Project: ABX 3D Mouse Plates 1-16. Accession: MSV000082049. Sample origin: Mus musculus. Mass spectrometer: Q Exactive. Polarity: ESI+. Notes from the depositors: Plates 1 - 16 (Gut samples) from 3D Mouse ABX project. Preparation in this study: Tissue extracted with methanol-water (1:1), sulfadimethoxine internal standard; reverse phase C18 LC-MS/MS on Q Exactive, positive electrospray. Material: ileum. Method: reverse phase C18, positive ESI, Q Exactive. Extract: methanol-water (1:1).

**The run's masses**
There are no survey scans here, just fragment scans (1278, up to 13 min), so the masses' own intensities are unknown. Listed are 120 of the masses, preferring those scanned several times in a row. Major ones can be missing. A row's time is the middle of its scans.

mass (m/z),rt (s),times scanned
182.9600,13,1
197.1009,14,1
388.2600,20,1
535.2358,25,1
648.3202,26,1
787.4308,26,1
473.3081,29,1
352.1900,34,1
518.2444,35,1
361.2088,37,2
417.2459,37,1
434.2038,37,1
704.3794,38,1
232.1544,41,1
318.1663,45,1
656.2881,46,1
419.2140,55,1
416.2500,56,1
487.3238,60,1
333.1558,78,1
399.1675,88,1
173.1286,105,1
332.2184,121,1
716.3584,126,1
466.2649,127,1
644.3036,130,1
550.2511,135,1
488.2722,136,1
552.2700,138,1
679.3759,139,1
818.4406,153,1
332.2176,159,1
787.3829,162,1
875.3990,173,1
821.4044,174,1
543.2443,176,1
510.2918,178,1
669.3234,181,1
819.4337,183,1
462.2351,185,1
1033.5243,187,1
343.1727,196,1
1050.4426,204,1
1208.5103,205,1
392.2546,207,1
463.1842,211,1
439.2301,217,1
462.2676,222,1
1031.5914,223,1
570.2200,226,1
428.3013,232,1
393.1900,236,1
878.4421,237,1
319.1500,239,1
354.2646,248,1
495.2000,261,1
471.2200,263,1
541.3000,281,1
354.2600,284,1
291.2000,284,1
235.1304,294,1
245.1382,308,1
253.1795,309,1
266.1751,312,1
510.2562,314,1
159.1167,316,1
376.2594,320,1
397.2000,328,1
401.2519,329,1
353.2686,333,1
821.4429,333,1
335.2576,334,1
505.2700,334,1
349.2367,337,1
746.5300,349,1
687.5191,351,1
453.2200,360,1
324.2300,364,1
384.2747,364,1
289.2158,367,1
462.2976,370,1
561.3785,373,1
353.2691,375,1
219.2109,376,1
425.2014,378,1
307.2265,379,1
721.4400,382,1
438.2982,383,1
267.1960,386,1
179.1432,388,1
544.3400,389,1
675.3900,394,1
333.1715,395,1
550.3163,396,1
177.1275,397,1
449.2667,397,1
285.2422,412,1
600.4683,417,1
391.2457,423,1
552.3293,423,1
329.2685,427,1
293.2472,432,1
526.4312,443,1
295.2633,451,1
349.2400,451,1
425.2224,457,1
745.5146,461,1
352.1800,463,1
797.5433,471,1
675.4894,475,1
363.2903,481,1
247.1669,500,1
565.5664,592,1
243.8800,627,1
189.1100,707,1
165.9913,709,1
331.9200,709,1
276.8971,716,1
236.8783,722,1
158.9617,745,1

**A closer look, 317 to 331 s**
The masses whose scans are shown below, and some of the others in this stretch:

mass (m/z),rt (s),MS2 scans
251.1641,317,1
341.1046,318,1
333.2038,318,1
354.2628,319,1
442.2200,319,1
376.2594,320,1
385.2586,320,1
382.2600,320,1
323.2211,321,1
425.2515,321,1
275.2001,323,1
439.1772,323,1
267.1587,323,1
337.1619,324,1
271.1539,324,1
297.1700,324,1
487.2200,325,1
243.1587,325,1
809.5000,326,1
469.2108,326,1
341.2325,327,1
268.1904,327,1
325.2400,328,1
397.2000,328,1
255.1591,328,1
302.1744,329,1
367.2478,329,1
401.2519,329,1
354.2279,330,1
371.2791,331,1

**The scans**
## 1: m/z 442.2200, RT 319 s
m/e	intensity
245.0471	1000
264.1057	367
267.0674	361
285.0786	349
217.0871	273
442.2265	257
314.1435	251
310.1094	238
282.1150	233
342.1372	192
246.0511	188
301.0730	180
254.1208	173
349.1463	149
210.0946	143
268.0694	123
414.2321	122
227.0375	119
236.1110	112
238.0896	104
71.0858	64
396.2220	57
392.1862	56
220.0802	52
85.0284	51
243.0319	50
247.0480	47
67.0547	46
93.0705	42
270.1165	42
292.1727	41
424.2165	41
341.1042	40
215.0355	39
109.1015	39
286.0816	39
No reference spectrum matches. No formula scored well. Low-mass fragments fit 85.0284 C4H5O2+, 71.0858 C5H11+.

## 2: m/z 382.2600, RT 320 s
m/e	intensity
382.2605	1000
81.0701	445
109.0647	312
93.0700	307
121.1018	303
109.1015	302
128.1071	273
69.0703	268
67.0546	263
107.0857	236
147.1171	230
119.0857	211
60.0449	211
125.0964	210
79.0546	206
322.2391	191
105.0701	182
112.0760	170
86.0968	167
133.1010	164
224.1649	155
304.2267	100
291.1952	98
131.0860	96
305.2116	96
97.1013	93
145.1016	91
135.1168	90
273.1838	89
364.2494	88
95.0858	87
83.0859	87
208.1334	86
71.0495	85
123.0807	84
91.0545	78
Tentative composition C21H36NO5+.
Assigned peaks:
60.0449 C2H6NO+
67.0546 C5H7+
69.0703 C5H9+
71.0495 C4H7O+
79.0546 C6H7+
81.0701 C6H9+
83.0859 C6H11+
86.0968 C5H12N+
91.0545 C7H7+
93.0700 C7H9+
95.0858 C7H11+
97.1013 C7H13+
105.0701 C8H9+
107.0857 C8H11+
109.0647 C7H9O+
109.1015 C8H13+
112.0760 C6H10NO+
119.0857 C9H11+
121.1018 C9H13+
123.0807 C8H11O+
125.0964 C8H13O+
128.1071 C7H14NO+
131.0860 C10H11+
133.1010 C10H13+
135.1168 C10H15+
145.1016 C11H13+
147.1171 C11H15+
208.1334 C12H18NO2+
224.1649 C13H22NO2+
291.1952 C18H27O3+
304.2267 C19H30NO2+
305.2116 C19H29O3+
322.2391 C19H32NO3+
364.2494 C21H34NO4+
382.2605 C21H36NO5+ (precursor)

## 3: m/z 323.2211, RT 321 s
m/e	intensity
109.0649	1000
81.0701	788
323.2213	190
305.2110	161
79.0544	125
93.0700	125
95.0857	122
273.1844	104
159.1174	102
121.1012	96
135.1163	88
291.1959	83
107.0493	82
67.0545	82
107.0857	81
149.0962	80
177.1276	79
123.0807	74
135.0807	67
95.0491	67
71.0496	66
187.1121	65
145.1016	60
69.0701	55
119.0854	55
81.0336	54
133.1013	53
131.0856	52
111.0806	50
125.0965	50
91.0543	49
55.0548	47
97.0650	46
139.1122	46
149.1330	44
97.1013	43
Composition C19H31O4+; not identified further.
Chance of each structure for C19H30O4 [M+H]+:
CCC1=C(C=CC(O)CCCCCCCC(=O)OC)CCC1=O, p=0.06
CCC1C=CC(=O)C1C=CC(O)CCCCCCCC(=O)OC, p=0.04
none of these, p=0.90
Assigned peaks:
55.0548 C4H7+
67.0545 C5H7+
69.0701 C5H9+
71.0496 C4H7O+
79.0544 C6H7+
81.0336 C5H5O+
81.0701 C6H9+
91.0543 C7H7+
93.0700 C7H9+
95.0491 C6H7O+
95.0857 C7H11+
97.0650 C6H9O+
97.1013 C7H13+
107.0493 C7H7O+
107.0857 C8H11+
109.0649 C7H9O+
111.0806 C7H11O+
119.0854 C9H11+
121.1012 C9H13+
123.0807 C8H11O+
125.0965 C8H13O+
131.0856 C10H11+
133.1013 C10H13+
135.0807 C9H11O+
135.1163 C10H15+
139.1122 C9H15O+
145.1016 C11H13+
149.0962 C10H13O+
149.1330 C11H17+
159.1174 C12H15+
177.1276 C12H17O+
273.1844 C18H25O2+
291.1959 C18H27O3+
305.2110 C19H29O3+
323.2213 C19H31O4+ (precursor)

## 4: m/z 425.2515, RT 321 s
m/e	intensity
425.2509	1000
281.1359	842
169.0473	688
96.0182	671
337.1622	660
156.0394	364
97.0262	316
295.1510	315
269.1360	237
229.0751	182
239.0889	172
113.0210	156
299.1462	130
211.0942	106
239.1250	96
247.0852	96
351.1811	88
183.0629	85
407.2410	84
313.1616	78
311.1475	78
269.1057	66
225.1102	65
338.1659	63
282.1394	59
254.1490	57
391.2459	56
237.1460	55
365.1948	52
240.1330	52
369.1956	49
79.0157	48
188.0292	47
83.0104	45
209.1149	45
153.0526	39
Ion C21H38NaO7+, likely [M+Na]+ of C21H38O7; structure open.
Assigned peaks:
79.0157 C3H4NaO+
83.0104 C2H4NaO2+
97.0262 C3H6NaO2+
113.0210 C3H6NaO3+
153.0526 C6H10NaO3+
169.0473 C6H10NaO4+
183.0629 C7H12NaO4+
209.1149 C10H18NaO3+
211.0942 C9H16NaO4+
225.1102 C10H18NaO4+
237.1460 C12H22NaO3+
239.0889 C10H16NaO5+
239.1250 C11H20NaO4+
269.1360 C12H22NaO5+
281.1359 C13H22NaO5+
295.1510 C14H24NaO5+
299.1462 C13H24NaO6+
311.1475 C14H24NaO6+
313.1616 C14H26NaO6+
337.1622 C16H26NaO6+
365.1948 C18H30NaO6+
407.2410 C21H36NaO6+
425.2509 C21H38NaO7+ (precursor)

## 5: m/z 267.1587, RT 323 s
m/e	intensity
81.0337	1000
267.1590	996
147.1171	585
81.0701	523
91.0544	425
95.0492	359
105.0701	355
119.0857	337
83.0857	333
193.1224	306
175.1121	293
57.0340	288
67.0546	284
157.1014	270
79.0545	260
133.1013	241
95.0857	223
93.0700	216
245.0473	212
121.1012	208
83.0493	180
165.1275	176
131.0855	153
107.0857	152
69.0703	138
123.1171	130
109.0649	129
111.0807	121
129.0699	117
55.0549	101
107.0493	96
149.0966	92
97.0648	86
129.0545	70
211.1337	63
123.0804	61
Ion C15H23O4+, likely [M+H]+ of C15H22O4; structure open.
Chance of each structure for C15H22O4 [M+H]+:
O=C(CCCCCCCc1ccco1)OCC1CO1 (in silico), p=0.14
none of these, p=0.86
Assigned peaks:
55.0549 C4H7+
57.0340 C3H5O+
67.0546 C5H7+
69.0703 C5H9+
79.0545 C6H7+
81.0337 C5H5O+
81.0701 C6H9+
83.0493 C5H7O+
83.0857 C6H11+
91.0544 C7H7+
93.0700 C7H9+
95.0492 C6H7O+
95.0857 C7H11+
97.0648 C6H9O+
105.0701 C8H9+
107.0493 C7H7O+
107.0857 C8H11+
109.0649 C7H9O+
111.0807 C7H11O+
119.0857 C9H11+
121.1012 C9H13+
123.0804 C8H11O+
123.1171 C9H15+
129.0545 C6H9O3+
129.0699 C10H9+
131.0855 C10H11+
133.1013 C10H13+
147.1171 C11H15+
149.0966 C10H13O+
157.1014 C12H13+
165.1275 C11H17O+
175.1121 C12H15O+
193.1224 C12H17O2+
211.1337 C12H19O3+
267.1590 C15H23O4+ (precursor)

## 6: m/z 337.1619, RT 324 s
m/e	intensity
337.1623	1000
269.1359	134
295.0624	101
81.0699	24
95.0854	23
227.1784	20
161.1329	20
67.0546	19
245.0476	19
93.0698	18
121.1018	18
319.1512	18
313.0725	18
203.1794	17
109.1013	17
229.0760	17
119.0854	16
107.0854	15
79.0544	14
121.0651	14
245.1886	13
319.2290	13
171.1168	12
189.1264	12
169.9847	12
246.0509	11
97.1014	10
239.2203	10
Tentative composition C16H26NaO6+.
Assigned peaks:
67.0546 C5H7+
79.0544 C6H7+
81.0699 C6H9+
93.0698 C7H9+
95.0854 C7H11+
97.1014 C7H13+
107.0854 C8H11+
109.1013 C8H13+
119.0854 C9H11+
121.0651 C8H9O+
121.1018 C9H13+
161.1329 C12H17+
171.1168 C13H15+
269.1359 C12H22NaO5+
319.1512 C16H24NaO5+
337.1623 C16H26NaO6+ (precursor)

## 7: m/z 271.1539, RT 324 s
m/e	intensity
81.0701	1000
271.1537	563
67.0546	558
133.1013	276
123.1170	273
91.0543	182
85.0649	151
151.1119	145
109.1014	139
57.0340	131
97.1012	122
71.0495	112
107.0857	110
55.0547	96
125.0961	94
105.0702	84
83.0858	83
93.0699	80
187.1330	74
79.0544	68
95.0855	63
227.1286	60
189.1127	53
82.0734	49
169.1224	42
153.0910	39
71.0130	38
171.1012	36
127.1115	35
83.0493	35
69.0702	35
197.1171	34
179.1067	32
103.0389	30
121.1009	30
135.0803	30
Tentative composition C14H23O5+.
Assigned peaks:
55.0547 C4H7+
57.0340 C3H5O+
67.0546 C5H7+
71.0495 C4H7O+
79.0544 C6H7+
81.0701 C6H9+
83.0858 C6H11+
85.0649 C5H9O+
91.0543 C7H7+
93.0699 C7H9+
95.0855 C7H11+
97.1012 C7H13+
105.0702 C8H9+
107.0857 C8H11+
109.1014 C8H13+
123.1170 C9H15+
125.0961 C8H13O+
133.1013 C10H13+
151.1119 C10H15O+
169.1224 C10H17O2+
187.1330 C10H19O3+
189.1127 C9H17O4+
227.1286 C12H19O4+
271.1537 C14H23O5+ (precursor)

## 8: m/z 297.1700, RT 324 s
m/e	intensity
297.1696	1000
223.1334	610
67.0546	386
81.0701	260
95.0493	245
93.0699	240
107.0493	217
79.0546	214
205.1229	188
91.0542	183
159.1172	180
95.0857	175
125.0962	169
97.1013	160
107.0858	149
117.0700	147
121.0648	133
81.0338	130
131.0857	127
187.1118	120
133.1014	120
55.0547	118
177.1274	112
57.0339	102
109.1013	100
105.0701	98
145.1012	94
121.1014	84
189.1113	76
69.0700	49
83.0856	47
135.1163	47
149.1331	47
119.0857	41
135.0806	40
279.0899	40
Composition C16H25O5+; not identified further.
Assigned peaks:
55.0547 C4H7+
57.0339 C3H5O+
67.0546 C5H7+
69.0700 C5H9+
79.0546 C6H7+
81.0338 C5H5O+
81.0701 C6H9+
83.0856 C6H11+
91.0542 C7H7+
93.0699 C7H9+
95.0493 C6H7O+
95.0857 C7H11+
97.1013 C7H13+
105.0701 C8H9+
107.0493 C7H7O+
107.0858 C8H11+
109.1013 C8H13+
117.0700 C9H9+
119.0857 C9H11+
121.0648 C8H9O+
121.1014 C9H13+
125.0962 C8H13O+
131.0857 C10H11+
133.1014 C10H13+
135.0806 C9H11O+
135.1163 C10H15+
145.1012 C11H13+
149.1331 C11H17+
159.1172 C12H15+
177.1274 C12H17O+
187.1118 C13H15O+
205.1229 C13H17O2+
223.1334 C13H19O3+
297.1696 C16H25O5+ (precursor)

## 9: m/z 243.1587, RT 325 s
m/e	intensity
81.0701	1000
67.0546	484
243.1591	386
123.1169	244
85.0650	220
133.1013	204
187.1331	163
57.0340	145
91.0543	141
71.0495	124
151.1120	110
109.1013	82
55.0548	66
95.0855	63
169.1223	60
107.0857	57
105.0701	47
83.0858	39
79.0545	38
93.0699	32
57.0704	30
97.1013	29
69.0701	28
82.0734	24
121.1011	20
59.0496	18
Composition C13H23O4+; not identified further.
Chance of each structure for C13H22O4 [M+H]+:
O=C(CCCCCCCC1CO1)OCC1CO1 (in silico), p=0.08
none of these, p=0.92
Assigned peaks:
55.0548 C4H7+
57.0340 C3H5O+
67.0546 C5H7+
71.0495 C4H7O+
81.0701 C6H9+
85.0650 C5H9O+
91.0543 C7H7+
95.0855 C7H11+
105.0701 C8H9+
107.0857 C8H11+
109.1013 C8H13+
123.1169 C9H15+
133.1013 C10H13+
151.1120 C10H15O+
169.1223 C10H17O2+
187.1331 C10H19O3+
243.1591 C13H23O4+ (precursor)

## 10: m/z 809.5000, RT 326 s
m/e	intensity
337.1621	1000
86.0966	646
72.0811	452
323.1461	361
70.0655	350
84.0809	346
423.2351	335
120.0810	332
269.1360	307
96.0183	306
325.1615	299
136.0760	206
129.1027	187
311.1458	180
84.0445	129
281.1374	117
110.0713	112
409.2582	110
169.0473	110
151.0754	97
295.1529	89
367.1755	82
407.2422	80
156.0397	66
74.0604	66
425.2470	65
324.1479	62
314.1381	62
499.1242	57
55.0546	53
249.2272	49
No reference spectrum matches. No formula scored well. Low-mass fragments fit 136.0760 C8H10NO+, 129.1027 C6H13N2O+, 120.0810 C8H10N+, 110.0713 C5H8N3+, 86.0966 C5H12N+, 84.0809 C5H10N+, 84.0445 C4H6NO+, 74.0604 C3H8NO+, 72.0811 C4H10N+, 70.0655 C4H8N+, 55.0546 C4H7+. Commonly read as 136.0760 (tyrosine immonium), 120.0810 (phenylalanine immonium), 86.0966 (leucine or isoleucine immonium), though other structures fit.

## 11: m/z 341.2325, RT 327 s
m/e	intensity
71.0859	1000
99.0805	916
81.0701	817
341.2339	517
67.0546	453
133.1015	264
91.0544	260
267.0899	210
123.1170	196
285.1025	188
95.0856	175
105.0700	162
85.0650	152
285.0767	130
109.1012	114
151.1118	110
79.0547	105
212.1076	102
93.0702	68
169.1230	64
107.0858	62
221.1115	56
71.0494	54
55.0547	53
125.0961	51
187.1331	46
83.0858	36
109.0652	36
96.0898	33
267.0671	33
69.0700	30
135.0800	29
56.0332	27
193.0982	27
Composition C19H33O5+; not identified further. Another ion of the same compound would help confirm this.
Assigned peaks:
55.0547 C4H7+
67.0546 C5H7+
71.0494 C4H7O+
71.0859 C5H11+
79.0547 C6H7+
81.0701 C6H9+
85.0650 C5H9O+
91.0544 C7H7+
93.0702 C7H9+
95.0856 C7H11+
99.0805 C6H11O+
105.0700 C8H9+
107.0858 C8H11+
109.1012 C8H13+
123.1170 C9H15+
125.0961 C8H13O+
133.1015 C10H13+
151.1118 C10H15O+
169.1230 C10H17O2+
187.1331 C10H19O3+
341.2339 C19H33O5+ (precursor)

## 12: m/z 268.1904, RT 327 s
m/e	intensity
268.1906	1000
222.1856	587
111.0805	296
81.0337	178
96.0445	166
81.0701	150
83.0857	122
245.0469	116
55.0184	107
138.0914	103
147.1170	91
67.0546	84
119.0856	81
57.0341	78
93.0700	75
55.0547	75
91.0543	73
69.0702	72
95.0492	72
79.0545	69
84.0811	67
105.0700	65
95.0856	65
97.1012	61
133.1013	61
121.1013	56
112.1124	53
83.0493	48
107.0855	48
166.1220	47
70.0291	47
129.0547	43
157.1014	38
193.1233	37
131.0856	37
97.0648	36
Ion C15H26NO3+, likely [M+H]+ of C15H25NO3; structure open.
Assigned peaks:
55.0184 C3H3O+
55.0547 C4H7+
57.0341 C3H5O+
67.0546 C5H7+
69.0702 C5H9+
70.0291 C3H4NO+
79.0545 C6H7+
81.0337 C5H5O+
81.0701 C6H9+
83.0493 C5H7O+
83.0857 C6H11+
84.0811 C5H10N+
91.0543 C7H7+
93.0700 C7H9+
95.0492 C6H7O+
95.0856 C7H11+
96.0445 C5H6NO+
97.0648 C6H9O+
97.1012 C7H13+
105.0700 C8H9+
107.0855 C8H11+
111.0805 C7H11O+
112.1124 C7H14N+
119.0856 C9H11+
121.1013 C9H13+
129.0547 C6H9O3+
131.0856 C10H11+
133.1013 C10H13+
138.0914 C8H12NO+
147.1170 C11H15+
157.1014 C12H13+
166.1220 C10H16NO+
193.1233 C12H17O2+
222.1856 C14H24NO+
268.1906 C15H26NO3+ (precursor)

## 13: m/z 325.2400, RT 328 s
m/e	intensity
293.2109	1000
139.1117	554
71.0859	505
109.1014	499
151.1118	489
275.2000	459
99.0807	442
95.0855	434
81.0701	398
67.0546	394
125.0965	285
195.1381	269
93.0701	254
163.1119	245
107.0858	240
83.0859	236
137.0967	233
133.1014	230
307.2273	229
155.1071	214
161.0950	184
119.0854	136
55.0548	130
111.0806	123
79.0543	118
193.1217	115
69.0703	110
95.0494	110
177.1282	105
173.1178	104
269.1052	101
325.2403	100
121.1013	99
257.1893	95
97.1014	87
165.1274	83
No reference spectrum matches. No formula scored well. Low-mass fragments fit 133.1014 C10H13+, 125.0965 C8H13O+, 121.1013 C9H13+, 119.0854 C9H11+, 111.0806 C7H11O+, 109.1014 C8H13+, 107.0858 C8H11+, 99.0807 C6H11O+, 97.1014 C7H13+, 95.0855 C7H11+, 95.0494 C6H7O+, 93.0701 C7H9+, 83.0859 C6H11+, 81.0701 C6H9+, 79.0543 C6H7+, 71.0859 C5H11+, 69.0703 C5H9+, 67.0546 C5H7+, 55.0548 C4H7+.

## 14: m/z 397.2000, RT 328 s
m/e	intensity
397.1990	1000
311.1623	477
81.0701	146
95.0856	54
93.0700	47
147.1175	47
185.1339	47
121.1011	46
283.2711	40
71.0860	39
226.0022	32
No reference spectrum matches. No formula scored well. Low-mass fragments fit 147.1175 C11H15+, 121.1011 C9H13+, 95.0856 C7H11+, 93.0700 C7H9+, 81.0701 C6H9+, 71.0860 C5H11+.

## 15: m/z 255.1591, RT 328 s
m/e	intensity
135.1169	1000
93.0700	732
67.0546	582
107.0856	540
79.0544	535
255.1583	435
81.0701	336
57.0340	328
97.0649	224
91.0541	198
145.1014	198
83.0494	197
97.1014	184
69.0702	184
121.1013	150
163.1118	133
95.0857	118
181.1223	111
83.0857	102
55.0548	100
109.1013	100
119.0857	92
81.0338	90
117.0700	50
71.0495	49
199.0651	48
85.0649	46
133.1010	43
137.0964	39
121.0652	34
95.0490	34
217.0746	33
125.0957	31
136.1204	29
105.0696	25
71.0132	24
Ion C14H23O4+, likely [M+H]+ of C14H22O4; structure open.
Assigned peaks:
55.0548 C4H7+
57.0340 C3H5O+
67.0546 C5H7+
69.0702 C5H9+
71.0495 C4H7O+
79.0544 C6H7+
81.0338 C5H5O+
81.0701 C6H9+
83.0494 C5H7O+
83.0857 C6H11+
85.0649 C5H9O+
91.0541 C7H7+
93.0700 C7H9+
95.0857 C7H11+
97.0649 C6H9O+
97.1014 C7H13+
107.0856 C8H11+
109.1013 C8H13+
117.0700 C9H9+
119.0857 C9H11+
121.1013 C9H13+
133.1010 C10H13+
135.1169 C10H15+
145.1014 C11H13+
163.1118 C11H15O+
181.1223 C11H17O2+
255.1583 C14H23O4+ (precursor)

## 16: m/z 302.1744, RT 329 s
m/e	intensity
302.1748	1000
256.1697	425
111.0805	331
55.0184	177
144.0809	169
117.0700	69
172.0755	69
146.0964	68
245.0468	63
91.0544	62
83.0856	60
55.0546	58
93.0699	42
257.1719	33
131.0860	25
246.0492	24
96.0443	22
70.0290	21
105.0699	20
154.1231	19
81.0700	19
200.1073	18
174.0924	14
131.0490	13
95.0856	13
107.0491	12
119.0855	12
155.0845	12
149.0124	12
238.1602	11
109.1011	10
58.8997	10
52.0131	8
Tentative composition C18H24NO3+. This scan alone may not settle the call.
Assigned peaks:
55.0184 C3H3O+
55.0546 C4H7+
70.0290 C3H4NO+
81.0700 C6H9+
83.0856 C6H11+
91.0544 C7H7+
93.0699 C7H9+
96.0443 C5H6NO+
105.0699 C8H9+
111.0805 C7H11O+
117.0700 C9H9+
131.0860 C10H11+
144.0809 C10H10N+
146.0964 C10H12N+
154.1231 C9H16NO+
172.0755 C11H10NO+
200.1073 C13H14NO+
256.1697 C17H22NO+
302.1748 C18H24NO3+ (precursor)

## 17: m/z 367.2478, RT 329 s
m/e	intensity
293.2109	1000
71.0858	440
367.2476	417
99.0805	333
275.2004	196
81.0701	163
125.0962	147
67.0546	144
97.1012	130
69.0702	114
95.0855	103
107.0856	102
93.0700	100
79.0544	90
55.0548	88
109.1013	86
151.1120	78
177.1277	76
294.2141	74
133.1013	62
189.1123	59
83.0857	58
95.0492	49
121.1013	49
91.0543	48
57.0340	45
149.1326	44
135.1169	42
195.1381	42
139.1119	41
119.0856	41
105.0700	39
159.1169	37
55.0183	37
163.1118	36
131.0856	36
Composition C21H35O5+; not identified further.
Assigned peaks:
55.0548 C4H7+
57.0340 C3H5O+
67.0546 C5H7+
69.0702 C5H9+
71.0858 C5H11+
79.0544 C6H7+
81.0701 C6H9+
83.0857 C6H11+
91.0543 C7H7+
93.0700 C7H9+
95.0492 C6H7O+
95.0855 C7H11+
97.1012 C7H13+
99.0805 C6H11O+
107.0856 C8H11+
109.1013 C8H13+
119.0856 C9H11+
121.1013 C9H13+
125.0962 C8H13O+
133.1013 C10H13+
135.1169 C10H15+
139.1119 C9H15O+
149.1326 C11H17+
151.1120 C10H15O+
177.1277 C12H17O+
189.1123 C9H17O4+
195.1381 C12H19O2+
275.2004 C18H27O2+
293.2109 C18H29O3+
367.2476 C21H35O5+ (precursor)

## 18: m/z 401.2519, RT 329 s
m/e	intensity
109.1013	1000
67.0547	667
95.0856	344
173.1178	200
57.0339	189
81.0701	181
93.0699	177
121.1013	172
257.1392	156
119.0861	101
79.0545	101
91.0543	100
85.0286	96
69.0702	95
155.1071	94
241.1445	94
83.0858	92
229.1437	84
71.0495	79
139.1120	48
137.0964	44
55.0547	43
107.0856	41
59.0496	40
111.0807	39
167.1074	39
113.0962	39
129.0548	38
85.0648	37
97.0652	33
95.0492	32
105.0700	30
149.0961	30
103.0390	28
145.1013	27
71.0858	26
Ion C21H37O7+, likely [M+H]+ of C21H36O7; structure open.
Assigned peaks:
55.0547 C4H7+
57.0339 C3H5O+
67.0547 C5H7+
69.0702 C5H9+
71.0495 C4H7O+
79.0545 C6H7+
81.0701 C6H9+
83.0858 C6H11+
85.0286 C4H5O2+
91.0543 C7H7+
93.0699 C7H9+
95.0856 C7H11+
107.0856 C8H11+
109.1013 C8H13+
119.0861 C9H11+
121.1013 C9H13+
137.0964 C9H13O+
139.1120 C9H15O+
155.1071 C9H15O2+
173.1178 C9H17O3+
229.1437 C12H21O4+
241.1445 C13H21O4+
257.1392 C13H21O5+

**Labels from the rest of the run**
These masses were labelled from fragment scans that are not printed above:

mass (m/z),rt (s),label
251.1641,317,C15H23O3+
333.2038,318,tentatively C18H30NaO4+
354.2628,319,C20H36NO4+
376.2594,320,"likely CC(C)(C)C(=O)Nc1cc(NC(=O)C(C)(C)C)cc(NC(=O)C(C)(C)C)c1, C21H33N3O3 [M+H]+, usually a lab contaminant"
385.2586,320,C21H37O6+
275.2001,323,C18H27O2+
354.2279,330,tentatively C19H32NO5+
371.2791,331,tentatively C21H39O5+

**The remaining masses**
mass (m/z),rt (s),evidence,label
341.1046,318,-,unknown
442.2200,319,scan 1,unknown
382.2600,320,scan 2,tentatively C21H36NO5+
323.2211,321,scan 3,C19H31O4+
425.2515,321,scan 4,probably C21H38O7 [M+Na]+
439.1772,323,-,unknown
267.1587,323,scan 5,probably C15H22O4 [M+H]+
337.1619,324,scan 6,tentatively C16H26NaO6+
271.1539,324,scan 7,tentatively C14H23O5+
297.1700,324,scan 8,C16H25O5+
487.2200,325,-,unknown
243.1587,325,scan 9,C13H23O4+
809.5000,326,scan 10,unknown
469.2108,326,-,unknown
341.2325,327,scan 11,probably C19H33O5+
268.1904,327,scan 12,probably C15H25NO3 [M+H]+
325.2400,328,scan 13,unknown
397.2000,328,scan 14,unknown
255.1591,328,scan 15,probably C14H22O4 [M+H]+
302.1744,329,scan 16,tentatively C18H24NO3+
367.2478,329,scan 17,C21H35O5+
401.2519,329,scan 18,probably C21H36O7 [M+H]+